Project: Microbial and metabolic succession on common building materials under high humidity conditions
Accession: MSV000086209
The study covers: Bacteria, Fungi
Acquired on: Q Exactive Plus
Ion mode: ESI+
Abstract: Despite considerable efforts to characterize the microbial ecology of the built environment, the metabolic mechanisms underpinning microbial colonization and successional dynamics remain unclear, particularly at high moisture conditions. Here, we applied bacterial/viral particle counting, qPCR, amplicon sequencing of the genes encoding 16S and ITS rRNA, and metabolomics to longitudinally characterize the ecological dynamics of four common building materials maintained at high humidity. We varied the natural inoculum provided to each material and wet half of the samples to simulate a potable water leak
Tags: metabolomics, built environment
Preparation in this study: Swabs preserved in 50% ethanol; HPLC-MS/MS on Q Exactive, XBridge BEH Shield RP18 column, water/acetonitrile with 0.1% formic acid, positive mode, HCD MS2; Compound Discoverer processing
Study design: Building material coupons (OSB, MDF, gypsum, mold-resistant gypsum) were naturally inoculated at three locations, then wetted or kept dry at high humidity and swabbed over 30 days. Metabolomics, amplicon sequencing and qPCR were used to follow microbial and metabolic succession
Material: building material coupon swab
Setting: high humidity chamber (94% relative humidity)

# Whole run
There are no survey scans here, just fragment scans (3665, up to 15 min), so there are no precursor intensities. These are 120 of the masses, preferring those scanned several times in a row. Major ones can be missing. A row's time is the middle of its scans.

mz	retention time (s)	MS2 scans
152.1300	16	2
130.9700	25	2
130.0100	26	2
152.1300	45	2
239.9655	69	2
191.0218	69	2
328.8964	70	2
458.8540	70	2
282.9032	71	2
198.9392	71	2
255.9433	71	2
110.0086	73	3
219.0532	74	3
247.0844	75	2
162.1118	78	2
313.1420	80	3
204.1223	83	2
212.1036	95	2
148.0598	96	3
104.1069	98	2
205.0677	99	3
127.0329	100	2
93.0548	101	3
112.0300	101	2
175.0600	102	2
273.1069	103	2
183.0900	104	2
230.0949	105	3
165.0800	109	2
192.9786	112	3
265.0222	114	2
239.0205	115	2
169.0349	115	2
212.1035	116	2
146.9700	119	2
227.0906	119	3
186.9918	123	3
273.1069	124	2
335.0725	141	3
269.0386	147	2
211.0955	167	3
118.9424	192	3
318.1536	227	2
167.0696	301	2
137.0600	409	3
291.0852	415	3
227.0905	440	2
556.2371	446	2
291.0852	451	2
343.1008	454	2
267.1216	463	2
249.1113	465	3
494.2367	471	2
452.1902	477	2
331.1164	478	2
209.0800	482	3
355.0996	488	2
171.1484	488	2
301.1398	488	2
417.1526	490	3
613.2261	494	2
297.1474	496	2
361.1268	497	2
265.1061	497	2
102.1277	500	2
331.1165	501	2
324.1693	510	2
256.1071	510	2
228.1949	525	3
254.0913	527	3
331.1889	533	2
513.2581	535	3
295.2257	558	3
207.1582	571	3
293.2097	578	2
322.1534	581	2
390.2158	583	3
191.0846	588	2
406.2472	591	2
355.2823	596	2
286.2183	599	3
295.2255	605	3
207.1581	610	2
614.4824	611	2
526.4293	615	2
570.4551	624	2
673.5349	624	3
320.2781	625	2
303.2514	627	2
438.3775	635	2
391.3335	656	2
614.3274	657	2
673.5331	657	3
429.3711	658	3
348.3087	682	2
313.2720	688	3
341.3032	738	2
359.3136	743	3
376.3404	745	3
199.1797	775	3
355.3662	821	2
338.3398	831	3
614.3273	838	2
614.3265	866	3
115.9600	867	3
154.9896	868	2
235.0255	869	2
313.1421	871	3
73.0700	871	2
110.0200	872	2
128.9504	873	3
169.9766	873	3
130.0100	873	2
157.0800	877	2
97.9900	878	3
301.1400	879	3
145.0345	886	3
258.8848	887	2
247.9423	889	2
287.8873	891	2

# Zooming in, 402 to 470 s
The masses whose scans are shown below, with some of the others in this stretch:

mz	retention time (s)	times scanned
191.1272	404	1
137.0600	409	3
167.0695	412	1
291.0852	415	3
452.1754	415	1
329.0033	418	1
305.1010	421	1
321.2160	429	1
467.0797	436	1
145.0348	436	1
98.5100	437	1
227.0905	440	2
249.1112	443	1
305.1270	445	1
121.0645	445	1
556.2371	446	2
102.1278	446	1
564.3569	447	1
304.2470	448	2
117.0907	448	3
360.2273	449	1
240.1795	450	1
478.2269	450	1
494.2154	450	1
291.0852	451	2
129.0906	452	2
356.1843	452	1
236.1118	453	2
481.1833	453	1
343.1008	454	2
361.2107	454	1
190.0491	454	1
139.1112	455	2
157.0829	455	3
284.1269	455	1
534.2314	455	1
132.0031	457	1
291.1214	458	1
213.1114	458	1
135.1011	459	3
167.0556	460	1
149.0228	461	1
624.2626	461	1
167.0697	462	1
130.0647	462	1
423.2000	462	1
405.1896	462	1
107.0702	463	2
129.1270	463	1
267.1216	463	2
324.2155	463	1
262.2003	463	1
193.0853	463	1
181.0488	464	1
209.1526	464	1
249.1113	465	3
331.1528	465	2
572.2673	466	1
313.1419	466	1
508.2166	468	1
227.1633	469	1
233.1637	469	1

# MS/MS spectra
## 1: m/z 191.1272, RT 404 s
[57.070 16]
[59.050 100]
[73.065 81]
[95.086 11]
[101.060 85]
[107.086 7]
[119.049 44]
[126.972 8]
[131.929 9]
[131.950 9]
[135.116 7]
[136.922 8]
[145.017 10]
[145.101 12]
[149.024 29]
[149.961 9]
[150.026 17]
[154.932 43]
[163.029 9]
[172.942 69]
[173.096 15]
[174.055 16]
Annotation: Likely formula C9H18O4 ([M+H]+, ion C9H19O4+). Estimated probability 0.92.
Peaks:
  57.070: C4H9+
  59.050: C3H7O+
  73.065: C4H9O+
  95.086: C7H11+
  101.060: C5H9O2+
  107.086: C8H11+

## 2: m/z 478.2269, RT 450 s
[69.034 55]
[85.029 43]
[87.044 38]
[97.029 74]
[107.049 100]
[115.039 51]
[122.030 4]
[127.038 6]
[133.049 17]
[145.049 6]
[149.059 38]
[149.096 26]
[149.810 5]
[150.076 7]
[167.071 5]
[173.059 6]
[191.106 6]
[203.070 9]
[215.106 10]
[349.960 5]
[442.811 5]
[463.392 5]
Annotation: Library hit: CC(CCc1ccc(O)cc1)OC1OC(COC2OCC(O)(CO)C2O)C(O)C(O)C1O; C21H32O11; [M+NH4]+. Regioisomers cannot be ruled out by MS2. Belongs to Lipids and lipid-like molecules / Fatty Acyls.
Peaks:
  69.034: C4H5O+
  85.029: C4H5O2+
  87.044: C4H7O2+
  97.029: C5H5O2+
  107.049: C7H7O+
  115.039: C5H7O3+
  127.038: C6H7O3+
  133.049: C5H9O4+
  145.049: C6H9O4+
  149.059: C9H9O2+
  149.096: C10H13O+
  150.076: C5H12NO4+
  173.059: C11H9O2+
  191.106: C12H15O2+
  203.070: C12H11O3+
  215.106: C14H15O2+

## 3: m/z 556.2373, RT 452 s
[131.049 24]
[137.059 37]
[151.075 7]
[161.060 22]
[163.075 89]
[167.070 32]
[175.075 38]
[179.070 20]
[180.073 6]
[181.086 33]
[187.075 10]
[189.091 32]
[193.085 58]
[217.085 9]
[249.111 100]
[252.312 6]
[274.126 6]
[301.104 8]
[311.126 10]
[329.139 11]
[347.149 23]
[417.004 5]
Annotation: Likely formula C26H34O12 ([M+NH4]+, ion C26H38NO12+). Estimated probability 0.94.
Peaks:
  131.049: C9H7O+
  137.059: C8H9O2+
  151.075: C9H11O2+
  161.060: C10H9O2+
  163.075: C10H11O2+
  167.070: C9H11O3+
  175.075: C11H11O2+
  179.070: C10H11O3+
  181.086: C10H13O3+
  187.075: C12H11O2+
  189.091: C12H13O2+
  193.085: C11H13O3+
  217.085: C13H13O3+
  249.111: C14H17O4+
  329.139: C19H21O5+
  347.149: C19H23O6+

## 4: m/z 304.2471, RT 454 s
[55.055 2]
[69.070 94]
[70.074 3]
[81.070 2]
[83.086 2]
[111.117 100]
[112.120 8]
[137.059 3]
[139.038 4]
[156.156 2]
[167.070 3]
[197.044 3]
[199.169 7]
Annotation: Tentatively 2,2,4-Trimethyl-1,3-pentadienol diisobutyrate, CC(C)C(=O)OCC(C)(C)C(OC(=O)C(C)C)C(C)C (C16H30O4, [M+NH4]+). Estimated probability 0.65. Likely class: Carboxylic acids and derivatives.
Structure candidates for C16H30O4 [M+NH4]+, most likely first:
  2,2,4-Trimethyl-1,3-pentadienol diisobutyrate, CC(C)C(=O)OCC(C)(C)C(OC(=O)C(C)C)C(C)C: 65%
  (3-butanoyloxy-2,2,4-trimethylpentyl) butanoate, CCCC(=O)OCC(C)(C)C(OC(=O)CCC)C(C)C: 4%
  other: 31%
Peaks:
  69.070: C5H9+
  111.117: C8H15+
  199.169: C12H23O2+

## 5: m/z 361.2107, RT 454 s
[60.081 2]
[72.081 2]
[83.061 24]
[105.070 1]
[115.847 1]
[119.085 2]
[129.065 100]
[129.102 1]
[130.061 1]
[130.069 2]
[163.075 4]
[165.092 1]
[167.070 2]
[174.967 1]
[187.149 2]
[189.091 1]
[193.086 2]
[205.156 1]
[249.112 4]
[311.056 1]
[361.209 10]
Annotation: Ion formula C20H29N2O4+; adduct and structure open. Estimated probability 0.96.
Peaks:
  83.061: C4H7N2+
  129.065: C5H9N2O2+
  163.075: C10H11O2+
  249.112: C14H17O4+
  361.209: precursor

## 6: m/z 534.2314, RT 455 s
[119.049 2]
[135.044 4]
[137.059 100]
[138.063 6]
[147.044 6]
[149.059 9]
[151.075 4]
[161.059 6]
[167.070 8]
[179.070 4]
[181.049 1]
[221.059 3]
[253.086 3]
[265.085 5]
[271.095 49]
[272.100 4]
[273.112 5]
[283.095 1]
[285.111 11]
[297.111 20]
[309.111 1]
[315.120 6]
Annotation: Likely formula C27H32O10 ([M+NH4]+, ion C27H36NO10+). Estimated probability 0.98. Likely class: Dibenzylbutane lignans.
Structure candidates for C27H32O10 [M+NH4]+, most likely first:
  COc1cc(C(O)C(CO)Oc2ccc(C(O)C(CO)c3ccc(O)c(OC)c3)cc2OC)ccc1O: 44%
  COc1cc(C(O)C(CO)Oc2ccc(C(O)C(CO)Oc3ccccc3OC)cc2OC)ccc1O: 6%
  other: 50%
Peaks:
  137.059: C8H9O2+
  147.044: C9H7O2+
  149.059: C9H9O2+
  151.075: C9H11O2+
  161.059: C10H9O2+
  167.070: C9H11O3+
  265.085: C17H13O3+
  271.095: C16H15O4+
  273.112: C16H17O4+
  285.111: C17H17O4+
  297.111: C18H17O4+
  315.120: C18H19O5+

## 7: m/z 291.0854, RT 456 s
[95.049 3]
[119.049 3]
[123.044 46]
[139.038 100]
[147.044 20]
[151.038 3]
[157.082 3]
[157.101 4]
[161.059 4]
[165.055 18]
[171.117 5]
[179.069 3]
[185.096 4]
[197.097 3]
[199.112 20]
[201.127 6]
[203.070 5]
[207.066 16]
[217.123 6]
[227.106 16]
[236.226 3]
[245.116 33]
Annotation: Likely epicatechin, Oc1cc(O)c2c(c1)OC(c1ccc(O)c(O)c1)C(O)C2 (C15H14O6, [M+H]+). Estimated probability 0.80. Likely class: Flavonoids.
Structure candidates for C15H14O6 [M+H]+, most likely first:
  epicatechin, Oc1cc(O)c2c(c1)OC(c1ccc(O)c(O)c1)C(O)C2: 80%
  other: 20%
Peaks:
  123.044: C7H7O2+
  139.038: C7H7O3+
  147.044: C9H7O2+
  157.101: C12H13+
  161.059: C10H9O2+
  165.055: C9H9O3+
  203.070: C12H11O3+
  207.066: C11H11O4+

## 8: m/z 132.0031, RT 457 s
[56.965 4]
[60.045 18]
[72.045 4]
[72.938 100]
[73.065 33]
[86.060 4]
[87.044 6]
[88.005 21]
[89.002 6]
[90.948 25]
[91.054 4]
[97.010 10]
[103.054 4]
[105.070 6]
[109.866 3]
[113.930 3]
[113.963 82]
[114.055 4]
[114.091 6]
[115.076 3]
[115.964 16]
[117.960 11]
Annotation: No formula scored well. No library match.

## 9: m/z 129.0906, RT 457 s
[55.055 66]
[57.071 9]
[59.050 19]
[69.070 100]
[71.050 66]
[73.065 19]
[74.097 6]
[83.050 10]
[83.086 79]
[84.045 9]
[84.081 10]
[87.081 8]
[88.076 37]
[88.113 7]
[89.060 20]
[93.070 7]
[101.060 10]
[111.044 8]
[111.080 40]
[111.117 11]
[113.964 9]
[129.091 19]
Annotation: Neutral losses: H2O to 111.080, C2H4 to 101.060, CH2O2 to 83.086, C2H4O2 to 69.070. By mass alone: 111.080 C7H11O+, 101.060 C5H9O2+, 89.060 C4H9O2+, 88.076 C4H10NO+, 87.081 C5H11O+, 84.081 C5H10N+, 84.045 C4H6NO+, 83.086 C6H11+, 83.050 C5H7O+, 73.065 C4H9O+, 71.050 C4H7O+, 69.070 C5H9+, 59.050 C3H7O+, 57.071 C4H9+, 55.055 C4H7+. Often a marker: 89.060 (polyethylene glycol unit); isomers are possible. No formula scored well. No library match.

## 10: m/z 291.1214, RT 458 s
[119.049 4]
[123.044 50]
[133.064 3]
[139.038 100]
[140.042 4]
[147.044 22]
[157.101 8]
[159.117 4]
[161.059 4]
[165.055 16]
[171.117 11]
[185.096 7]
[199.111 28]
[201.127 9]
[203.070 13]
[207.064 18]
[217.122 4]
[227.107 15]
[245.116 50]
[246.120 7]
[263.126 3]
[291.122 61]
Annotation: The ion is best explained as C16H19O5+.
Peaks:
  119.049: C8H7O+
  123.044: C7H7O2+
  139.038: C7H7O3+
  147.044: C9H7O2+
  157.101: C12H13+
  159.117: C12H15+
  165.055: C9H9O3+
  171.117: C13H15+
  185.096: C13H13O+
  199.111: C14H15O+
  201.127: C14H17O+
  203.070: C12H11O3+
  207.064: C11H11O4+
  217.122: C14H17O2+
  227.107: C15H15O2+
  245.116: C15H17O3+
  291.122: precursor

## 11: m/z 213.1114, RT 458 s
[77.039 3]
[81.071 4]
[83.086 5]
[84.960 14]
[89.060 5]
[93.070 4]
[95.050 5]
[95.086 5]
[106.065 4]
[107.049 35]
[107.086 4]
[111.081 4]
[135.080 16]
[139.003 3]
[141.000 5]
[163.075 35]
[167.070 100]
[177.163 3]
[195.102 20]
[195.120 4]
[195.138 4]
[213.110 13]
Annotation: Likely formula C11H16O4 ([M+H]+, ion C11H17O4+). Estimated probability 0.98. Likely class: Phenols.
Structure candidates for C11H16O4 [M+H]+, most likely first:
  4-(3-hydroxypropyl)-2,6-dimethoxyphenol, COc1cc(CCCO)cc(OC)c1O: 38%
  other: 62%
Peaks:
  81.071: C6H9+
  83.086: C6H11+
  89.060: C4H9O2+
  95.050: C6H7O+
  95.086: C7H11+
  107.049: C7H7O+
  107.086: C8H11+
  111.081: C7H11O+
  135.080: C9H11O+
  163.075: C10H11O2+
  167.070: C9H11O3+
  195.102: C11H15O3+
  213.110: precursor

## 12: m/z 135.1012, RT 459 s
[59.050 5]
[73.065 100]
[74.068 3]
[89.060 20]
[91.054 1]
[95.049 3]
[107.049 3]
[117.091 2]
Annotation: Likely 2-(2-Ethoxyethoxy)ethanol, CCOCCOCCO (C6H14O3, [M+H]+). Estimated probability 0.80. Likely class: Organooxygen compounds.
Structure candidates for C6H14O3 [M+H]+, most likely first:
  2-(2-Ethoxyethoxy)ethanol, CCOCCOCCO: 80%
  other: 20%
Peaks:
  59.050: C3H7O+
  73.065: C4H9O+ (*CCOCC)
  89.060: C4H9O2+

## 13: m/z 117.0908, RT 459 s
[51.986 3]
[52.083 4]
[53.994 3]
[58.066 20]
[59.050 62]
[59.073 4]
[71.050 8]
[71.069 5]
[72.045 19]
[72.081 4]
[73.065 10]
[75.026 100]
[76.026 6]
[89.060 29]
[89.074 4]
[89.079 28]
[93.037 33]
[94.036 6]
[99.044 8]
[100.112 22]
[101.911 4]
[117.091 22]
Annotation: Ion formula C6H13O2+; adduct and structure open. Some main peaks are unassigned, so the spectrum may be mixed.

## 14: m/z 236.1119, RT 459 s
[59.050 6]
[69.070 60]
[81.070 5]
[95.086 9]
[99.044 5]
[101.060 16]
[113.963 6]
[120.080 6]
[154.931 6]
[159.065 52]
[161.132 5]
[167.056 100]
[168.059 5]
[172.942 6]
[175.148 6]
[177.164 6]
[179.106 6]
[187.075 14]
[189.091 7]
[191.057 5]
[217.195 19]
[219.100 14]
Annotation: Best ion formula, uncertain: C9H18NO6+.

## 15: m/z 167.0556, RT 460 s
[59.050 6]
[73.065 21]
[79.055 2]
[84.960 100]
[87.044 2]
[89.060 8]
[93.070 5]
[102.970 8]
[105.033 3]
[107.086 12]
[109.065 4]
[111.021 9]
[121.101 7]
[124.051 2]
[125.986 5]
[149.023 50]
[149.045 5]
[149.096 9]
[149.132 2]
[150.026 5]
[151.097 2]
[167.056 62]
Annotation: Best ion formula, uncertain: C6H7N4O2+. The call may need more than this one scan.

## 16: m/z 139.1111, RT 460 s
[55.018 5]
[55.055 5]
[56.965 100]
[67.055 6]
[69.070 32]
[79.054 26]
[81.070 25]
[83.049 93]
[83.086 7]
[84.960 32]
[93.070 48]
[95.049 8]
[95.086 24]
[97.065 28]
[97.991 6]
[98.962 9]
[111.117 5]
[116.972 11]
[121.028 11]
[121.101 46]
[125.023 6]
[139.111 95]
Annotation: Ion formula C9H15O+; adduct and structure open. Estimated probability 0.92.
Peaks:
  55.018: C3H3O+
  55.055: C4H7+
  67.055: C5H7+
  69.070: C5H9+
  79.054: C6H7+
  81.070: C6H9+
  83.049: C5H7O+
  83.086: C6H11+
  93.070: C7H9+
  95.049: C6H7O+
  95.086: C7H11+
  97.065: C6H9O+
  111.117: C8H15+
  121.101: C9H13+
  139.111: precursor

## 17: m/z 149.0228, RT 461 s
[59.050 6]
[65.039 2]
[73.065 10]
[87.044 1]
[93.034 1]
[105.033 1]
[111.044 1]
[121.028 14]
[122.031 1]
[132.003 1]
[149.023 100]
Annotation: Ion formula C8H5O3+; adduct and structure open.

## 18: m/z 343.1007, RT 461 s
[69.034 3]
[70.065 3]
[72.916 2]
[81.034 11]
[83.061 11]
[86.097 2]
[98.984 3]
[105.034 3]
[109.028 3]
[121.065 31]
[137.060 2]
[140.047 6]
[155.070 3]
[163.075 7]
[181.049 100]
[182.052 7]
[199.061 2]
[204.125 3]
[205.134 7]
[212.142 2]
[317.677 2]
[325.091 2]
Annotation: Best ion formula, uncertain: C15H19O9+. Estimated probability 0.81.
Structure candidates for C15H20O10 [M+H-H2O]+, most likely first:
  COc1cc(C(=O)OCC2OC(O)C(O)C(O)C2O)cc(OC)c1O: 21%
  Benzoic acid + 1O, 2MeO, O-Hex, COc1cc(C(=O)OC2OC(CO)C(O)C(O)C2O)cc(OC)c1O: 4%
  COc1cc(C(=O)OCC(O)C(O)C(O)C(O)C=O)cc(OC)c1O (in silico): 3%
  other: 72%
Peaks:
  81.034: C5H5O+
  121.065: C8H9O+
  163.075: C10H11O2+
  181.049: C9H9O4+

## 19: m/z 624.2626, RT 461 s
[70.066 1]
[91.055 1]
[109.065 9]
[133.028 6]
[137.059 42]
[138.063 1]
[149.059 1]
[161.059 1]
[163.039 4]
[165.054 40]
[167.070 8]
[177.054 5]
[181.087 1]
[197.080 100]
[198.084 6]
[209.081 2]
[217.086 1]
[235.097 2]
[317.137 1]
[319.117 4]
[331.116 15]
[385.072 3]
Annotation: Likely formula C30H38O13 ([M+NH4]+, ion C30H42NO13+). Estimated probability 0.99. Likely class: Dibenzylbutane lignans.
Peaks:
  109.065: C7H9O+
  133.028: C8H5O2+
  137.059: C8H9O2+
  165.054: C9H9O3+
  167.070: C9H11O3+
  177.054: C10H9O3+
  197.080: C10H13O4+
  319.117: C17H19O6+
  331.116: C18H19O6+

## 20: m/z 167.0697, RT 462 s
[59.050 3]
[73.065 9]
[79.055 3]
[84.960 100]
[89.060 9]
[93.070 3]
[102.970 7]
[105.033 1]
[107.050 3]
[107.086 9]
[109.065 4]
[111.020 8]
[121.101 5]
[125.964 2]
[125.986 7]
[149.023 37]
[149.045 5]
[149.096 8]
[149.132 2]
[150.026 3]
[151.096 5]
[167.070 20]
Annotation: Ion formula C9H11O3+; adduct and structure open. Possibly formed in the source. Some main peaks are unassigned, so the spectrum may be mixed.

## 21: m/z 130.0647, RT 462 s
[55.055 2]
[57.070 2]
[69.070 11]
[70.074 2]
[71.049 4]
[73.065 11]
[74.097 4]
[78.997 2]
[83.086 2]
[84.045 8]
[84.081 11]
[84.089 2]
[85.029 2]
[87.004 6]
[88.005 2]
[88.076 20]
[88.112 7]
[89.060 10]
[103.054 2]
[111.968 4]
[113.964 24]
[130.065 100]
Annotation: Best ion formula, uncertain: C9H8N+. The call may need more than this one scan.

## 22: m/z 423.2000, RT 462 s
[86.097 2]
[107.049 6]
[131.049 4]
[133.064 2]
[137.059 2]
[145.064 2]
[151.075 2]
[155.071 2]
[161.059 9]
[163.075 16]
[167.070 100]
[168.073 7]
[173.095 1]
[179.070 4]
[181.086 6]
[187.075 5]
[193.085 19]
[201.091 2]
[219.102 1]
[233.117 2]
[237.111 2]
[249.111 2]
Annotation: Tentatively 5,5'-Dimethoxysecoisolariciresinol, COc1cc(CC(CO)C(CO)Cc2cc(OC)c(O)c(OC)c2)cc(OC)c1O (C22H30O8, [M+H]+). Estimated probability 0.55. Likely class: Dibenzylbutane lignans.
Structure candidates for C22H30O8 [M+H]+, most likely first:
  5,5'-Dimethoxysecoisolariciresinol, COc1cc(CC(CO)C(CO)Cc2cc(OC)c(O)c(OC)c2)cc(OC)c1O: 55%
  COc1cc(CC(O)C(O)CC(O)CCc2cc(OC)c(O)c(OC)c2)ccc1O: 4%
  other: 41%
Peaks:
  107.049: C7H7O+
  131.049: C9H7O+
  161.059: C10H9O2+
  163.075: C10H11O2+
  167.070: C9H11O3+
  181.086: C10H13O3+
  187.075: C12H11O2+
  193.085: C11H13O3+

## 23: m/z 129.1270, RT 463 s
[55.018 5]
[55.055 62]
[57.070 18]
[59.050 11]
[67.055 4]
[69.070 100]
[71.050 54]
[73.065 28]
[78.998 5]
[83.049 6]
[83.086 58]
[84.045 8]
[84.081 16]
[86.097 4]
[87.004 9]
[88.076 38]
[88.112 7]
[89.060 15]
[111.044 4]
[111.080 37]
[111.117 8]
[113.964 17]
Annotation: Neutral losses: C2H6O to 83.086, C4H8 to 73.065. By mass alone: 111.117 C8H15+, 88.112 C5H14N+, 84.081 C5H10N+, 83.086 C6H11+, 73.065 C4H9O+, 71.050 C4H7O+, 69.070 C5H9+, 59.050 C3H7O+, 57.070 C4H9+, 55.055 C4H7+. Often a marker: 84.081 (lysine or pipecolate immonium); isomers are possible. No formula scored well. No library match.

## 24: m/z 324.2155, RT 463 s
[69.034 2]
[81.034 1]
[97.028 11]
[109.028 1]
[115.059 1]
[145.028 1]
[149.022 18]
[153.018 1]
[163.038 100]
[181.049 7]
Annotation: Likely formula C18H26O4 ([M+NH4]+, ion C18H30NO4+). Estimated probability 0.71.
Peaks:
  97.028: C5H5O2+
  149.022: C8H5O3+
  163.038: C9H7O3+
  181.049: C9H9O4+

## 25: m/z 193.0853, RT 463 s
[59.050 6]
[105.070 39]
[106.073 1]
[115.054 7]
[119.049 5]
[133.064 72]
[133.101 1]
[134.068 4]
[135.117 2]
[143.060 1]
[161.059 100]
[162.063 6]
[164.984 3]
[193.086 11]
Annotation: Ion formula C11H13O3+; adduct and structure open. Estimated probability 1.00. Likely class: Phenols.
Peaks:
  59.050: C3H7O+
  105.070: C8H9+
  115.054: C9H7+
  119.049: C8H7O+
  133.064: C9H9O+
  161.059: C10H9O2+
  193.086: precursor

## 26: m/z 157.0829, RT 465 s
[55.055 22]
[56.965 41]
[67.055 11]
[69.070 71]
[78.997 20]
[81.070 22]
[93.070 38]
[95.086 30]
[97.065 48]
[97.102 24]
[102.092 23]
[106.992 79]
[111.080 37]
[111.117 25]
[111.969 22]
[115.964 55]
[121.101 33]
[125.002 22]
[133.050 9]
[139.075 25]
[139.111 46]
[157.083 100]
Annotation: Best ion formula, uncertain: C6H14NaO3+. A better scan would help confirm this. Some main peaks are unassigned, so the spectrum may be mixed.

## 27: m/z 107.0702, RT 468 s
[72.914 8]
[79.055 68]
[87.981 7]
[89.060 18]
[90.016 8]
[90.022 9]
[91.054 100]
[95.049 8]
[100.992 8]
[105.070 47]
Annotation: Ion formula C4H11O3+; adduct and structure open. Some main peaks are unassigned, so the spectrum may be mixed.

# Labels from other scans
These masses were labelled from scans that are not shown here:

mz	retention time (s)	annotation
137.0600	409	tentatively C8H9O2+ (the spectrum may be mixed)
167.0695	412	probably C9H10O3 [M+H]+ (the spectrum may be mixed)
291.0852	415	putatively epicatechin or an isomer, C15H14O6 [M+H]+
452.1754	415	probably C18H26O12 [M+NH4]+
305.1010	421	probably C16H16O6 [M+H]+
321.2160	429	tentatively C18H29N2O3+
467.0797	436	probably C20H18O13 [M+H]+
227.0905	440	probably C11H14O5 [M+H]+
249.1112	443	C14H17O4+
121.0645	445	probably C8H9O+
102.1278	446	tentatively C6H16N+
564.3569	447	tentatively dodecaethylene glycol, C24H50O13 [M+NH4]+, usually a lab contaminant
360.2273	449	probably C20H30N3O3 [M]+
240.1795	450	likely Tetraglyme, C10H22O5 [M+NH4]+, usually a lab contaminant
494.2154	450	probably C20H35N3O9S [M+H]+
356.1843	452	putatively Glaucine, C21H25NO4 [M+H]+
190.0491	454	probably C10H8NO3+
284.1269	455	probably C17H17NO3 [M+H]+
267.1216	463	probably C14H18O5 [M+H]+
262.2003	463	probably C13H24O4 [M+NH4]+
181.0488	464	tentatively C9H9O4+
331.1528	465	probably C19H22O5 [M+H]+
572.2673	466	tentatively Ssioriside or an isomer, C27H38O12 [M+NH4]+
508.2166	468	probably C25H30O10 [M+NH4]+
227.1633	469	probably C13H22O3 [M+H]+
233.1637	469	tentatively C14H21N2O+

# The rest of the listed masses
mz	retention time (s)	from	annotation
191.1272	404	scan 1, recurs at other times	probably C9H18O4 [M+H]+ (perhaps background, or a peak's tail)
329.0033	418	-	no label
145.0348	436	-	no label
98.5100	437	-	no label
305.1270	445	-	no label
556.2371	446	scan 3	probably C26H34O12 [M+NH4]+
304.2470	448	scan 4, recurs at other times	tentatively 2,2,4-Trimethyl-1,3-pentadienol diisobutyrate, C16H30O4 [M+NH4]+, usually a lab contaminant (perhaps background, or a peak's tail)
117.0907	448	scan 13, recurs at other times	probably C6H13O2+ (the spectrum may be mixed) (perhaps background, or a peak's tail)
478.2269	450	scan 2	putatively CC(CCc1ccc(O)cc1)OC1OC(COC2OCC(O)(CO)C2O)C(O)C(O)C1O or an isomer, C21H32O11 [M+NH4]+
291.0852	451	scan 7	likely epicatechin, C15H14O6 [M+H]+
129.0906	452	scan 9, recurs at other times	no label (perhaps background, or a peak's tail)
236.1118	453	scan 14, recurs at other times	tentatively C9H18NO6+ (perhaps background, or a peak's tail)
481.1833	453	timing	probably [M+H-2H2O]+ of the molecule that gives 534.2314 (C27H32O10)
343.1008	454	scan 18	tentatively C15H19O9+
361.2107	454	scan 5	C20H29N2O4+
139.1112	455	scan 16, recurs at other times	C9H15O+ (perhaps background, or a peak's tail)
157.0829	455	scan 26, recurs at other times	tentatively C6H14NaO3+ (the spectrum may be mixed) (perhaps background, or a peak's tail)
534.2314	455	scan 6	probably C27H32O10 [M+NH4]+
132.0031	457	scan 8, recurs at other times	no label (perhaps background, or a peak's tail)
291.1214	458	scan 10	C16H19O5+
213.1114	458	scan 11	probably C11H16O4 [M+H]+
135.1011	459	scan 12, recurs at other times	likely 2-(2-Ethoxyethoxy)ethanol, C6H14O3 [M+H]+, usually a lab contaminant (perhaps background, or a peak's tail)
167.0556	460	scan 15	tentatively C6H7N4O2+
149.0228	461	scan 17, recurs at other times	probably C8H5O3+ (perhaps background, or a peak's tail)
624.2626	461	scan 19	probably C30H38O13 [M+NH4]+
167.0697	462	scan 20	probably C9H11O3+ (the spectrum may be mixed)
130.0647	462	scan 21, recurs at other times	tentatively C9H8N+ (perhaps background, or a peak's tail)
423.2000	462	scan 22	tentatively 5,5'-Dimethoxysecoisolariciresinol, C22H30O8 [M+H]+
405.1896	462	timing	probably [M+H-H2O]+ of the molecule that gives 423.2000 (tentatively 5,5'-Dimethoxysecoisolariciresinol)
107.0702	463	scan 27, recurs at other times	probably C4H11O3+ (the spectrum may be mixed) (perhaps background, or a peak's tail)
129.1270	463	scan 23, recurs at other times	no label (perhaps background, or a peak's tail)
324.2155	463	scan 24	probably C18H26O4 [M+NH4]+
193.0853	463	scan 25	C11H13O3+
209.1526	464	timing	probably [M+H-H2O]+ of the molecule that gives 227.1633 (C13H22O3)
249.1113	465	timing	probably [M+H-H2O]+ of the molecule that gives 267.1216 (C14H18O5)
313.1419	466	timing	probably [M+H-H2O]+ of the molecule that gives 331.1528 (C19H22O5)

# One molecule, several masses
- At 455 s, 2 masses probably come from one molecule, C27H32O10: 534.2314 [M+NH4]+ and 481.1833 [M+H-2H2O]+.
- At 462 s, 2 masses probably come from one molecule, tentatively 5,5'-Dimethoxysecoisolariciresinol (C22H30O8): 423.2000 [M+H]+ and 405.1896 [M+H-H2O]+.
- At 463 s, 2 masses probably come from one molecule, C14H18O5: 267.1216 [M+H]+ and 249.1113 [M+H-H2O]+.
- At 465 s, 2 masses probably come from one molecule, C19H22O5: 331.1528 [M+H]+ and 313.1419 [M+H-H2O]+.
- At 469 s, 2 masses probably come from one molecule, C13H22O3: 227.1633 [M+H]+ and 209.1526 [M+H-H2O]+.